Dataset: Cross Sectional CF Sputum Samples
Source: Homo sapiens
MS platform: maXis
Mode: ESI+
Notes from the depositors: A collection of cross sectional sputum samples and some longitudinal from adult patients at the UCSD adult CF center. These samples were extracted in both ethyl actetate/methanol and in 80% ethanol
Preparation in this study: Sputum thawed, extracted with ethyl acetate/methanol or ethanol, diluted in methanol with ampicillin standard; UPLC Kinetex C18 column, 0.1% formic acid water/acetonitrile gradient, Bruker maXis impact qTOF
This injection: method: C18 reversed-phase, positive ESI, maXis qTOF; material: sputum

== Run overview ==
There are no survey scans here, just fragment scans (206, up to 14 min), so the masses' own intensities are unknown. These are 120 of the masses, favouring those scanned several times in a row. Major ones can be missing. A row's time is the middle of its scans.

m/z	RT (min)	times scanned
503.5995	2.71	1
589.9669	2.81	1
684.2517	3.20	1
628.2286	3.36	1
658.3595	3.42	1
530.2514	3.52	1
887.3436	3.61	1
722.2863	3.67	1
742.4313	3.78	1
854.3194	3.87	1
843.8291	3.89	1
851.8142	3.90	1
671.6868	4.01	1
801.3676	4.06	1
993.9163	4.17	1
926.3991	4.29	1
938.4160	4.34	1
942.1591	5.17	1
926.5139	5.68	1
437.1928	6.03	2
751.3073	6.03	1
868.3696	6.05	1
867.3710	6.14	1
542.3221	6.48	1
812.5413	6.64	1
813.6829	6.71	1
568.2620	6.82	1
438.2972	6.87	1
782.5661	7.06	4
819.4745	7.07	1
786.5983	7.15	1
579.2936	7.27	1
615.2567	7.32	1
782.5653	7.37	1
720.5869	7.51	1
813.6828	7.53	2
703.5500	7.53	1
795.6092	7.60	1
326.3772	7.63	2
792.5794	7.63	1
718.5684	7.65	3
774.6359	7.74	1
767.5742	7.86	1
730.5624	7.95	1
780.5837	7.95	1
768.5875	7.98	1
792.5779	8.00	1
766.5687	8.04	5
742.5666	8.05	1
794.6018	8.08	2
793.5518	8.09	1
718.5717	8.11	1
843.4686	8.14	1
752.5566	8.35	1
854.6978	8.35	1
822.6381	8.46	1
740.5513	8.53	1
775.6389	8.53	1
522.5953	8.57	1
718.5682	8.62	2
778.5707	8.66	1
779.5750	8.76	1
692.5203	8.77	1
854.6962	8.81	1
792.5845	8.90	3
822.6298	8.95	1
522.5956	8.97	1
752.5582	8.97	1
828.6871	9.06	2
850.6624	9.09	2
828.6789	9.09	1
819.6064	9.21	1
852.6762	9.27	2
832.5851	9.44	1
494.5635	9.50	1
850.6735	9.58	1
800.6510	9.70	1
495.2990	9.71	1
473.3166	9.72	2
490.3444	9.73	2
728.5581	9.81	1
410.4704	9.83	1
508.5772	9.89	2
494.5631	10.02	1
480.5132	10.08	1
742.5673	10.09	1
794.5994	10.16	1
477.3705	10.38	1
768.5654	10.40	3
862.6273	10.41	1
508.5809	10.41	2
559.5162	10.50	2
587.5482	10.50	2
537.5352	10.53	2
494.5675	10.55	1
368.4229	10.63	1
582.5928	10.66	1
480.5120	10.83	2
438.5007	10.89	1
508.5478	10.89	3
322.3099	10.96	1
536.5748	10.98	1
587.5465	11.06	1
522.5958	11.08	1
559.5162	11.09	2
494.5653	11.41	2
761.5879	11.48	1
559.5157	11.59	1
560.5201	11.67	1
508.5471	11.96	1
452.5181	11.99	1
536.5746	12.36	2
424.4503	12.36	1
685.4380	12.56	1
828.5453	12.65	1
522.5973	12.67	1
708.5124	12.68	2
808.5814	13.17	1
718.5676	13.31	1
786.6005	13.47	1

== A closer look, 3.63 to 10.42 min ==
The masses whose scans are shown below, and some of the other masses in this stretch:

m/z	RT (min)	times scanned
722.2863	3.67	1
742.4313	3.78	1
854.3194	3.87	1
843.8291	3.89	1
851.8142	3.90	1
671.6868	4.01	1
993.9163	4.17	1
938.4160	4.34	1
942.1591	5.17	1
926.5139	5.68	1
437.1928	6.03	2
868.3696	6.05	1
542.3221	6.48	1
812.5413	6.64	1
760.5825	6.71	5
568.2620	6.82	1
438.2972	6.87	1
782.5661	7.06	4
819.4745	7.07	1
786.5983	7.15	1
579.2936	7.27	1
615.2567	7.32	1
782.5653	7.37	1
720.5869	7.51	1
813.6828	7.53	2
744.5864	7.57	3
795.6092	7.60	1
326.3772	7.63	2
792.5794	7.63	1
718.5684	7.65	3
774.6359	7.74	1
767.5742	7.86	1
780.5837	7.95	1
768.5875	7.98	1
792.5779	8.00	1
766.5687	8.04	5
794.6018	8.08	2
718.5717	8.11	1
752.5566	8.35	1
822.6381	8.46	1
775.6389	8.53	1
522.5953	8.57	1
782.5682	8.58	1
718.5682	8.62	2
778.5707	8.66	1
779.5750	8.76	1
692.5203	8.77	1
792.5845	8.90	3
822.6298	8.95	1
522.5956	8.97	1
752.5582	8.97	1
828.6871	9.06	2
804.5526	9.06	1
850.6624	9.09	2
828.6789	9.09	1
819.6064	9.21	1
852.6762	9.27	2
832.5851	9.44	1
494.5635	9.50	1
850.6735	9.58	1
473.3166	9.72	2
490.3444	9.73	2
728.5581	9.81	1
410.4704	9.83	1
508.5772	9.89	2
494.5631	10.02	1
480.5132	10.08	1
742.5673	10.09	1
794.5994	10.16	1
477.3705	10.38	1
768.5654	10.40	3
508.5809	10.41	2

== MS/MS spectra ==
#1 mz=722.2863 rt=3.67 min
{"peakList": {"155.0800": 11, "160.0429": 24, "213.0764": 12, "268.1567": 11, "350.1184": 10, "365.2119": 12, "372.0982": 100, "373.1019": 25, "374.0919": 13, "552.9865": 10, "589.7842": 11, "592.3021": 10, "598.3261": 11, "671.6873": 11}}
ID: Best ion formula, uncertain: C31H48NO18+. Confidence 0.57.
Annotated peaks:
- m/z 374.0919 C11H20NO13+
- m/z 372.0982 C23H16O5+•
- m/z 365.2119 C24H29O3+
- m/z 350.1184 C24H16NO2+
- m/z 213.0764 C10H13O5+

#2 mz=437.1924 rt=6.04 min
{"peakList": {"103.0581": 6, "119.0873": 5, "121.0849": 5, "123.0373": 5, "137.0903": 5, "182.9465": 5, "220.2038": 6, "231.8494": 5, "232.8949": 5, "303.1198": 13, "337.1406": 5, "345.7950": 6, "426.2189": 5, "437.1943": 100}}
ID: Best ion formula, uncertain: C24H30NaO6+.

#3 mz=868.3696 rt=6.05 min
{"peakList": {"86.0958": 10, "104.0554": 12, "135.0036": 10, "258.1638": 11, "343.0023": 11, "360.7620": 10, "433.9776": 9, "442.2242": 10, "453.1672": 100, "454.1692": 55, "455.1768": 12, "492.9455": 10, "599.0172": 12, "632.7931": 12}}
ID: By mass alone: 86.0958 C5H12N+. No formula scored well. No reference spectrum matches.

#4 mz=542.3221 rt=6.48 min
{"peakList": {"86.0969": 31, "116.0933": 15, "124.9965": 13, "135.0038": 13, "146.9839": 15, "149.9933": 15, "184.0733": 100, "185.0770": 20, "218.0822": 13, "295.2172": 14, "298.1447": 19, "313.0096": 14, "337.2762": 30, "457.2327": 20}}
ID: Best ion formula, uncertain: C28H49NO7P+. Confidence 0.75. Likely class: Glycerophospholipids.
Annotated peaks:
- m/z 457.2327 C23H38O7P+ loss of C5H11N
- m/z 298.1447 C18H20NO3+
- m/z 218.0822 C12H12NO3+
- m/z 146.9839 C4H4O4P+
- m/z 86.0969 C5H12N+

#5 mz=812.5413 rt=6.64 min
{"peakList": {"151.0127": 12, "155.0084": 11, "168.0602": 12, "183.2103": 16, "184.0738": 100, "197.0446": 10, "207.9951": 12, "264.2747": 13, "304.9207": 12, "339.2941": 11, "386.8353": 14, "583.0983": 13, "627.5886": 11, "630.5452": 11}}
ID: Best ion formula, uncertain: C44H79NO10P+. Confidence 0.87. Likely class: Glycerophospholipids.
Annotated peaks:
- m/z 630.5452 C40H72NO4+
- m/z 339.2941 C24H37N+•
- m/z 197.0446 C9H9O5+
- m/z 183.2103 C13H27+

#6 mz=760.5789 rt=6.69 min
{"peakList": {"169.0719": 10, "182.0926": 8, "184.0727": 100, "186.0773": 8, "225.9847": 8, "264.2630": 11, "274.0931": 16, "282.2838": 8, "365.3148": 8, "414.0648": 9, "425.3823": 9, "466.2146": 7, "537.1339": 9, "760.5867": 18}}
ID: A weak lead: PC 34:1, C42H82NO8P, [M+H]+. A better scan would help confirm this. Confidence 0.68.

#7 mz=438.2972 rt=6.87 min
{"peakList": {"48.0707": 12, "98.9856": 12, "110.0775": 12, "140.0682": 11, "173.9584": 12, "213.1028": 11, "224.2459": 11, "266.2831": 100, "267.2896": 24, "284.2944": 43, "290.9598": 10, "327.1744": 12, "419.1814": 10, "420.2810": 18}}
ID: A weak lead: LPE O-16:1, C21H44NO6P, [M+H]+. Confidence 0.57.
Annotated peaks:
- m/z 284.2944 C18H38NO+
- m/z 266.2831 C18H36N+

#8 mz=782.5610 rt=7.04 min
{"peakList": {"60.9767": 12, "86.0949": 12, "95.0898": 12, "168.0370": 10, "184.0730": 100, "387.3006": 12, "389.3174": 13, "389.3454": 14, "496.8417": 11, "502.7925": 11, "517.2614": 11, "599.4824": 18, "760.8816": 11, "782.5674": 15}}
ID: Best ion formula, uncertain: C42H82NNaO8P+. This ion alone may not settle the call. Confidence 0.84.

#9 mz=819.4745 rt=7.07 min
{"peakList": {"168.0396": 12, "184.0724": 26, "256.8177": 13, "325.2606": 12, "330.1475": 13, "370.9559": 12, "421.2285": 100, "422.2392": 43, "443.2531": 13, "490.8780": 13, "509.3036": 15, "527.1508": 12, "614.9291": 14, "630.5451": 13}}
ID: Tentatively Tri(butoxyethyl)phosphate, CCCCOCCOP(=O)(OCCOCCCC)OCCOCCCC or a related isomer (C18H39O7P, [2M+Na]+). This ion alone may not settle the call. Confidence 0.57.
Annotated peaks:
- m/z 509.3036 C21H51O9P2+

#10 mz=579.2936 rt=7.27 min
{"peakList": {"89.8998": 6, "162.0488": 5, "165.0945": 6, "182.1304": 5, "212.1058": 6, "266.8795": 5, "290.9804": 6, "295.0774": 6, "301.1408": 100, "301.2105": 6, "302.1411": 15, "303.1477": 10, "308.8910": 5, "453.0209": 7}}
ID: Best ion formula, uncertain: C32H44NaO8+. This ion alone may not settle the call. Confidence 0.50.
Annotated peaks:
- m/z 301.1408 C16H22NaO4+
- m/z 295.0774 C12H16NaO7+

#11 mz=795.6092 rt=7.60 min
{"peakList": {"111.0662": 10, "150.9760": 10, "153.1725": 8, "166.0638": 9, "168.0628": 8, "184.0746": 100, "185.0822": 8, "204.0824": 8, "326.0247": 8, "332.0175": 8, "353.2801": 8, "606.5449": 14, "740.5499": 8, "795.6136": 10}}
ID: A weak lead: PC O-38:5, C46H84NO7P, [M+H]+. The selected precursor is its M+1 isotope peak. Confidence 0.52.

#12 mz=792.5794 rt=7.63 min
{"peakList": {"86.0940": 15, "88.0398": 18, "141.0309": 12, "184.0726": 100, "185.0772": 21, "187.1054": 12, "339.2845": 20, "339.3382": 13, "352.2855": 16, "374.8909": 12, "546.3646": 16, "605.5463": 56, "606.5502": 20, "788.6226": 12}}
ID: C42H83NO10P+; most likely C42H82NO10P as [M+H]+. No structure assigned. A better scan would help confirm this. Confidence 0.73.
Annotated peaks:
- m/z 605.5463 C39H73O4+
- m/z 352.2855 C21H38NO3+
- m/z 141.0309 C3H10O4P+
- m/z 88.0398 C3H6NO2+

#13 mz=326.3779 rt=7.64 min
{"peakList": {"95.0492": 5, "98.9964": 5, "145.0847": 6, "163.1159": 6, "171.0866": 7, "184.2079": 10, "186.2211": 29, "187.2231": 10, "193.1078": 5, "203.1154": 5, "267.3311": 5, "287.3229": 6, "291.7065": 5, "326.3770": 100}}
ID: Tentatively Didecyl-dimethylammonium, CCCCCCCCCC[N+](C)(C)CCCCCCCCCC or a related isomer (C22H48N, [M]+).

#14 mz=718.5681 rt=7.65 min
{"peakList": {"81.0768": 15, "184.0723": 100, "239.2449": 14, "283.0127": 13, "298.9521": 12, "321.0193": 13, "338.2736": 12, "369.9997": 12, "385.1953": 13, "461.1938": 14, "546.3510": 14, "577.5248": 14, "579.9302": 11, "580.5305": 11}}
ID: Best ion formula, uncertain: C40H81NO7P+. A better scan would help confirm this.

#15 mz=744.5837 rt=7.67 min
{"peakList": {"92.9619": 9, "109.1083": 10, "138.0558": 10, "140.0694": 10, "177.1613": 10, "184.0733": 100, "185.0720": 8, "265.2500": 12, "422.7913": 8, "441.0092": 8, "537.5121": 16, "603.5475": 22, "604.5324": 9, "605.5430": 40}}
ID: By mass alone: 138.0558 C7H8NO2+. No formula scored well. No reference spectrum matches.

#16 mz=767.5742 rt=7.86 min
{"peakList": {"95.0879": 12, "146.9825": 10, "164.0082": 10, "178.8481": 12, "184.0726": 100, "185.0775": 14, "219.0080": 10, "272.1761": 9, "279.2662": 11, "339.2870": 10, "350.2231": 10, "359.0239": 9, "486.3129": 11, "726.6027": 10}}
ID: Best ion formula, uncertain: C44H81NO7P+. The selected precursor is its M+1 isotope peak. Confidence 0.69.

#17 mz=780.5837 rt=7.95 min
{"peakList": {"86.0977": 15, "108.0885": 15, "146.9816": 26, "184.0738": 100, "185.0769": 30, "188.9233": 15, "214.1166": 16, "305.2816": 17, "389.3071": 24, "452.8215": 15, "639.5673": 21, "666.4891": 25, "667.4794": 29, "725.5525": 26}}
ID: Best ion formula, uncertain: C45H83NO7P+. A better scan would help confirm this.

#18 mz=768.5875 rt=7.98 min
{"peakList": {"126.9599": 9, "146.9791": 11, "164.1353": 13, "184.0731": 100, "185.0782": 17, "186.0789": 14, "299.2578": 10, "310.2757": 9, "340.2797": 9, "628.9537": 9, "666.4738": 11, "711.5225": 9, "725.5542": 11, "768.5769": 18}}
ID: Probably PC O-36:4, C44H82NO7P, as [M+H]+. Confidence 0.74.
Annotated peaks:
- m/z 310.2757 C19H36NO2+
- m/z 299.2578 C18H35O3+

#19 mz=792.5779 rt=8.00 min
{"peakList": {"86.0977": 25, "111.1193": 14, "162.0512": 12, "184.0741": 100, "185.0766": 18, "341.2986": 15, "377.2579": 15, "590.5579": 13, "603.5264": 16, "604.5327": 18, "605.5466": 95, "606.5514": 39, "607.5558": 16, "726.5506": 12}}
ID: C42H83NO10P+; most likely C42H82NO10P as [M+H]+. No structure assigned. Confidence 0.73. Likely class: Glycerophospholipids. A better scan would help confirm this.
Annotated peaks:
- m/z 605.5466 C39H73O4+
- m/z 604.5327 C38H70NO4+

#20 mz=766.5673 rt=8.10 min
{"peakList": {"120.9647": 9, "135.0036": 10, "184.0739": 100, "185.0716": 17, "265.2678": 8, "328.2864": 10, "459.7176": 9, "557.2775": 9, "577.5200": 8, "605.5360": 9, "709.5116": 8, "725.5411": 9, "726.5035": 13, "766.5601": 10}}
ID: Best ion formula, uncertain: C44H81NO7P+. A better scan would help confirm this. Confidence 0.71.
Annotated peaks:
- m/z 709.5116 C41H74O7P+ loss of C3H7N
- m/z 577.5200 C37H69O4+
- m/z 328.2864 C19H38NO3+

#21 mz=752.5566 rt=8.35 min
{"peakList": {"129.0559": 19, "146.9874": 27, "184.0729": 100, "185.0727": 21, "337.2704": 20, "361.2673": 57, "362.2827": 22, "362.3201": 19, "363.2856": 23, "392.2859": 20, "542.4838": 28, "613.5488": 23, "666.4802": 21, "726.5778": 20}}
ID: Best ion formula, uncertain: C43H79NO7P+. Confidence 0.74. Likely class: Glycerophospholipids.
Annotated peaks:
- m/z 666.4802 C42H67O4P+•

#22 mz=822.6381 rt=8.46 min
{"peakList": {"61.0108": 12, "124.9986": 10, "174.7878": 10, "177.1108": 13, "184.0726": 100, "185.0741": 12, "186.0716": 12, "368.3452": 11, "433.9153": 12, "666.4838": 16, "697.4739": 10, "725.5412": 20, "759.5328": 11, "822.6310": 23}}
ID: Probably PC O-40:5, C48H88NO7P, as [M+H]+. A better scan would help confirm this. Confidence 0.70.
Annotated peaks:
- m/z 822.6310 C48H89NO7P+ (precursor)
- m/z 666.4838 C38H69NO6P+

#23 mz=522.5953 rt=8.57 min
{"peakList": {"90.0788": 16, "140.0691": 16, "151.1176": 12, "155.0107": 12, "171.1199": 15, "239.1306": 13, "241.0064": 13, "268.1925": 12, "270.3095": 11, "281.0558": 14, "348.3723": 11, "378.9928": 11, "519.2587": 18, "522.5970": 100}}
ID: Best ion formula, uncertain: C36H76N+. A better scan would help confirm this. Some main peaks are unassigned, so the spectrum may be mixed.

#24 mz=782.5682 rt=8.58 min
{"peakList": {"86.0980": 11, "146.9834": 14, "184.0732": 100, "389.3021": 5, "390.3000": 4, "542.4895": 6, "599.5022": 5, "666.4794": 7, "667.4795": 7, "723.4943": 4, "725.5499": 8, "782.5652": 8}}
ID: Probably PC 36:4, C44H80NO8P, as [M+H]+. Confidence 0.90.
Annotated peaks:
- m/z 782.5652 C44H81NO8P+ (precursor)
- m/z 725.5499 C42H78O7P+ loss of C2H3NO
- m/z 723.4943 C41H72O8P+ loss of C3H9N
- m/z 599.5022 C39H67O4+
- m/z 390.3000 C24H40NO3+
- m/z 389.3021 C25H41O3+
- m/z 146.9834 C4H4O4P+

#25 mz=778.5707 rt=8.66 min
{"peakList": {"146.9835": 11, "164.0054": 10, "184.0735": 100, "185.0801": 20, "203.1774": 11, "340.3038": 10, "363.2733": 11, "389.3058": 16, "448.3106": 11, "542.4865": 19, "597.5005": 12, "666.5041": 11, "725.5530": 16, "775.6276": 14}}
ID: Best ion formula, uncertain: C45H81NO7P+. Confidence 0.57.
Annotated peaks:
- m/z 725.5530 C45H76NO4P+•
- m/z 666.5041 C42H69NO3P+
- m/z 448.3106 C27H45O3P+•
- m/z 389.3058 C25H41O3+
- m/z 185.0801 C9H13O4+
- m/z 146.9835 C4H4O4P+

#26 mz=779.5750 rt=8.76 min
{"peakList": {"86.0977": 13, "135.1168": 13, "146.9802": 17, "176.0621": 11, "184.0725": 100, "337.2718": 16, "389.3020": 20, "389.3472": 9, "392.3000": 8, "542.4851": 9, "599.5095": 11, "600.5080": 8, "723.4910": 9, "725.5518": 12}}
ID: Losses from the precursor: C6H12O6 to 599.5095. By mass alone: 135.1168 C10H15+. No formula scored well. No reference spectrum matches.

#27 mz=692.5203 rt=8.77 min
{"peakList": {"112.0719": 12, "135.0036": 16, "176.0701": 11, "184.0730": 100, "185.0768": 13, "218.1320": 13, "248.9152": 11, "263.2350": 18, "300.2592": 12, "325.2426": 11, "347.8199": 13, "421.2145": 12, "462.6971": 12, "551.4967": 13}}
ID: Best ion formula, uncertain: C37H75NO8P+. Confidence 0.84. Likely class: Glycerophospholipids.
Annotated peaks:
- m/z 263.2350 C18H31O+
- m/z 176.0701 C10H10NO2+

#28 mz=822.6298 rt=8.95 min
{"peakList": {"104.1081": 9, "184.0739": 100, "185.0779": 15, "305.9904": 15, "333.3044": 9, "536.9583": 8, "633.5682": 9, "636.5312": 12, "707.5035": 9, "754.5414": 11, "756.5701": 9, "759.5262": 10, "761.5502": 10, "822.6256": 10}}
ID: Probably PC O-40:5, C48H88NO7P, as [M+H]+. A better scan would help confirm this. Confidence 0.73.
Annotated peaks:
- m/z 756.5701 C46H79NO5P+
- m/z 707.5035 C41H72O7P+
- m/z 636.5312 C35H75NO6P+
- m/z 104.1081 C5H14NO+

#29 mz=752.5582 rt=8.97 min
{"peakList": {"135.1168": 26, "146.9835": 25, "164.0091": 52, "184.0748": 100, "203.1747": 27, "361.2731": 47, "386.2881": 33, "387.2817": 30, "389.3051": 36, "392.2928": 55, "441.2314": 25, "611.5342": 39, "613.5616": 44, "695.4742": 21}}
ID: Best ion formula, uncertain: C43H79NO7P+.

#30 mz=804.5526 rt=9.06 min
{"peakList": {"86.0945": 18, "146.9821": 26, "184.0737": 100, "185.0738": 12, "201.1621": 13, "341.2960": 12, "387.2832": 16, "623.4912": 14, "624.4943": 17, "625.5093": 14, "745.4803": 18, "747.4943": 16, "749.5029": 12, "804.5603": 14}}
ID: Probably PC 38:7, C46H78NO8P, as [M+H]+. Confidence 0.74.
Annotated peaks:
- m/z 804.5603 C46H79NO8P+ (precursor)
- m/z 749.5029 C42H72NO8P+•
- m/z 747.4943 C43H72O8P+ loss of C3H7N
- m/z 745.4803 C43H70O8P+ loss of C3H9N

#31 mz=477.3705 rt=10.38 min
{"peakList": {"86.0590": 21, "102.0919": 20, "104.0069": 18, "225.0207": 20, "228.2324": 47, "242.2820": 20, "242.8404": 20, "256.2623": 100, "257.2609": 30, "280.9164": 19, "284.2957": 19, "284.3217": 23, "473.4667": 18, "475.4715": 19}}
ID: By mass alone: 102.0919 C5H12NO+, 86.0590 C4H8NO+. No formula scored well. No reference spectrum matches.

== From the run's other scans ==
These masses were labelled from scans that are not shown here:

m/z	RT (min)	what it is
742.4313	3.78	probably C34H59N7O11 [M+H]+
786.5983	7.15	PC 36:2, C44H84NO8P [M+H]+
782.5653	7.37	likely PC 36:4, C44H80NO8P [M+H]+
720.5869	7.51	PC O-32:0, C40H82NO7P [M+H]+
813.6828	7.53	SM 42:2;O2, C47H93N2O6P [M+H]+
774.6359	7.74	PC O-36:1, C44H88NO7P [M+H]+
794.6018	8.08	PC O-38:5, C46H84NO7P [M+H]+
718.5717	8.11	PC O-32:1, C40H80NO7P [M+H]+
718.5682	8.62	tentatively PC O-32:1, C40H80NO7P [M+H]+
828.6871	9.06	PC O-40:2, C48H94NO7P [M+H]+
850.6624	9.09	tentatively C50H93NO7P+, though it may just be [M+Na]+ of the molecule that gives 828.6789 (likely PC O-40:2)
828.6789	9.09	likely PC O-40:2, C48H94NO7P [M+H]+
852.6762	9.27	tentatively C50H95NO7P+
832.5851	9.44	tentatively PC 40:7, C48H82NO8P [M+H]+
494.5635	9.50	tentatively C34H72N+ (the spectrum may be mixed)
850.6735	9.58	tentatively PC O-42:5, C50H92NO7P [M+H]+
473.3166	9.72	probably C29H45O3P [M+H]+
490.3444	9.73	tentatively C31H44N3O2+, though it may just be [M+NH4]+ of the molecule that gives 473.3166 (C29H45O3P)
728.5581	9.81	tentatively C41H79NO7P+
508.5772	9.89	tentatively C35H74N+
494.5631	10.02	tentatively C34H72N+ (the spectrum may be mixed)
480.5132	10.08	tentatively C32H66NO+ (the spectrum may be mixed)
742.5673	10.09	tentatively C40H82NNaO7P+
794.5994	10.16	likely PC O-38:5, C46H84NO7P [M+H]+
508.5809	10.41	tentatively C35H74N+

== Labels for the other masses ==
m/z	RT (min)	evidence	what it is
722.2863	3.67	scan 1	tentatively C31H48NO18+
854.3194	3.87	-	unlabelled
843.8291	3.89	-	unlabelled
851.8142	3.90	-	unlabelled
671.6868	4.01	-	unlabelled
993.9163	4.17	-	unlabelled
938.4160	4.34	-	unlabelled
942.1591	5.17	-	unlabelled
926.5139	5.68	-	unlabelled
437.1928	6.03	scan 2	tentatively C24H30NaO6+
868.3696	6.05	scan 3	unlabelled
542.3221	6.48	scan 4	tentatively C28H49NO7P+
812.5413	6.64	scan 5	tentatively C44H79NO10P+
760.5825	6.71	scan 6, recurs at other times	tentatively PC 34:1, C42H82NO8P [M+H]+ (perhaps background, or a peak's tail)
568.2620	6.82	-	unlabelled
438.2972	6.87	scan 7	tentatively LPE O-16:1, C21H44NO6P [M+H]+
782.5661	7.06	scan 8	tentatively C42H82NNaO8P+
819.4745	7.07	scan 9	tentatively Tri(butoxyethyl)phosphate or an isomer, C18H39O7P [2M+Na]+, usually a lab contaminant
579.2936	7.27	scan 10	tentatively C32H44NaO8+
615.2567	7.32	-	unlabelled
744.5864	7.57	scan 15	unlabelled
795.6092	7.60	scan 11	perhaps an isotope peak of C46H85NO7P+
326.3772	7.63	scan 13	tentatively Didecyl-dimethylammonium or an isomer, C22H48N [M]+, usually a lab contaminant
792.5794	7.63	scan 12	probably C42H82NO10P [M+H]+
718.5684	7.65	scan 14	tentatively C40H81NO7P+
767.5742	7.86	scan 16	perhaps an isotope peak of C44H81NO7P+
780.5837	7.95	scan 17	tentatively C45H83NO7P+
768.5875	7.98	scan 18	likely PC O-36:4, C44H82NO7P [M+H]+
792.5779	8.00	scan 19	probably C42H82NO10P [M+H]+
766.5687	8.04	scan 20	tentatively C44H81NO7P+
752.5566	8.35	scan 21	tentatively C43H79NO7P+
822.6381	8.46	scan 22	likely PC O-40:5, C48H88NO7P [M+H]+
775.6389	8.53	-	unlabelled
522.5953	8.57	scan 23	tentatively C36H76N+ (the spectrum may be mixed)
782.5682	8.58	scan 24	likely PC 36:4, C44H80NO8P [M+H]+
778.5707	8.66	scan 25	tentatively C45H81NO7P+
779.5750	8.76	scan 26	unlabelled
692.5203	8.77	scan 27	tentatively C37H75NO8P+
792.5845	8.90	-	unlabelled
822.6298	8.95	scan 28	likely PC O-40:5, C48H88NO7P [M+H]+
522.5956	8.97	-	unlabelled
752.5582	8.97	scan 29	tentatively C43H79NO7P+
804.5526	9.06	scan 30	likely PC 38:7, C46H78NO8P [M+H]+
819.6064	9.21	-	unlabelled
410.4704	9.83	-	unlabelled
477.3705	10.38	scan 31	unlabelled
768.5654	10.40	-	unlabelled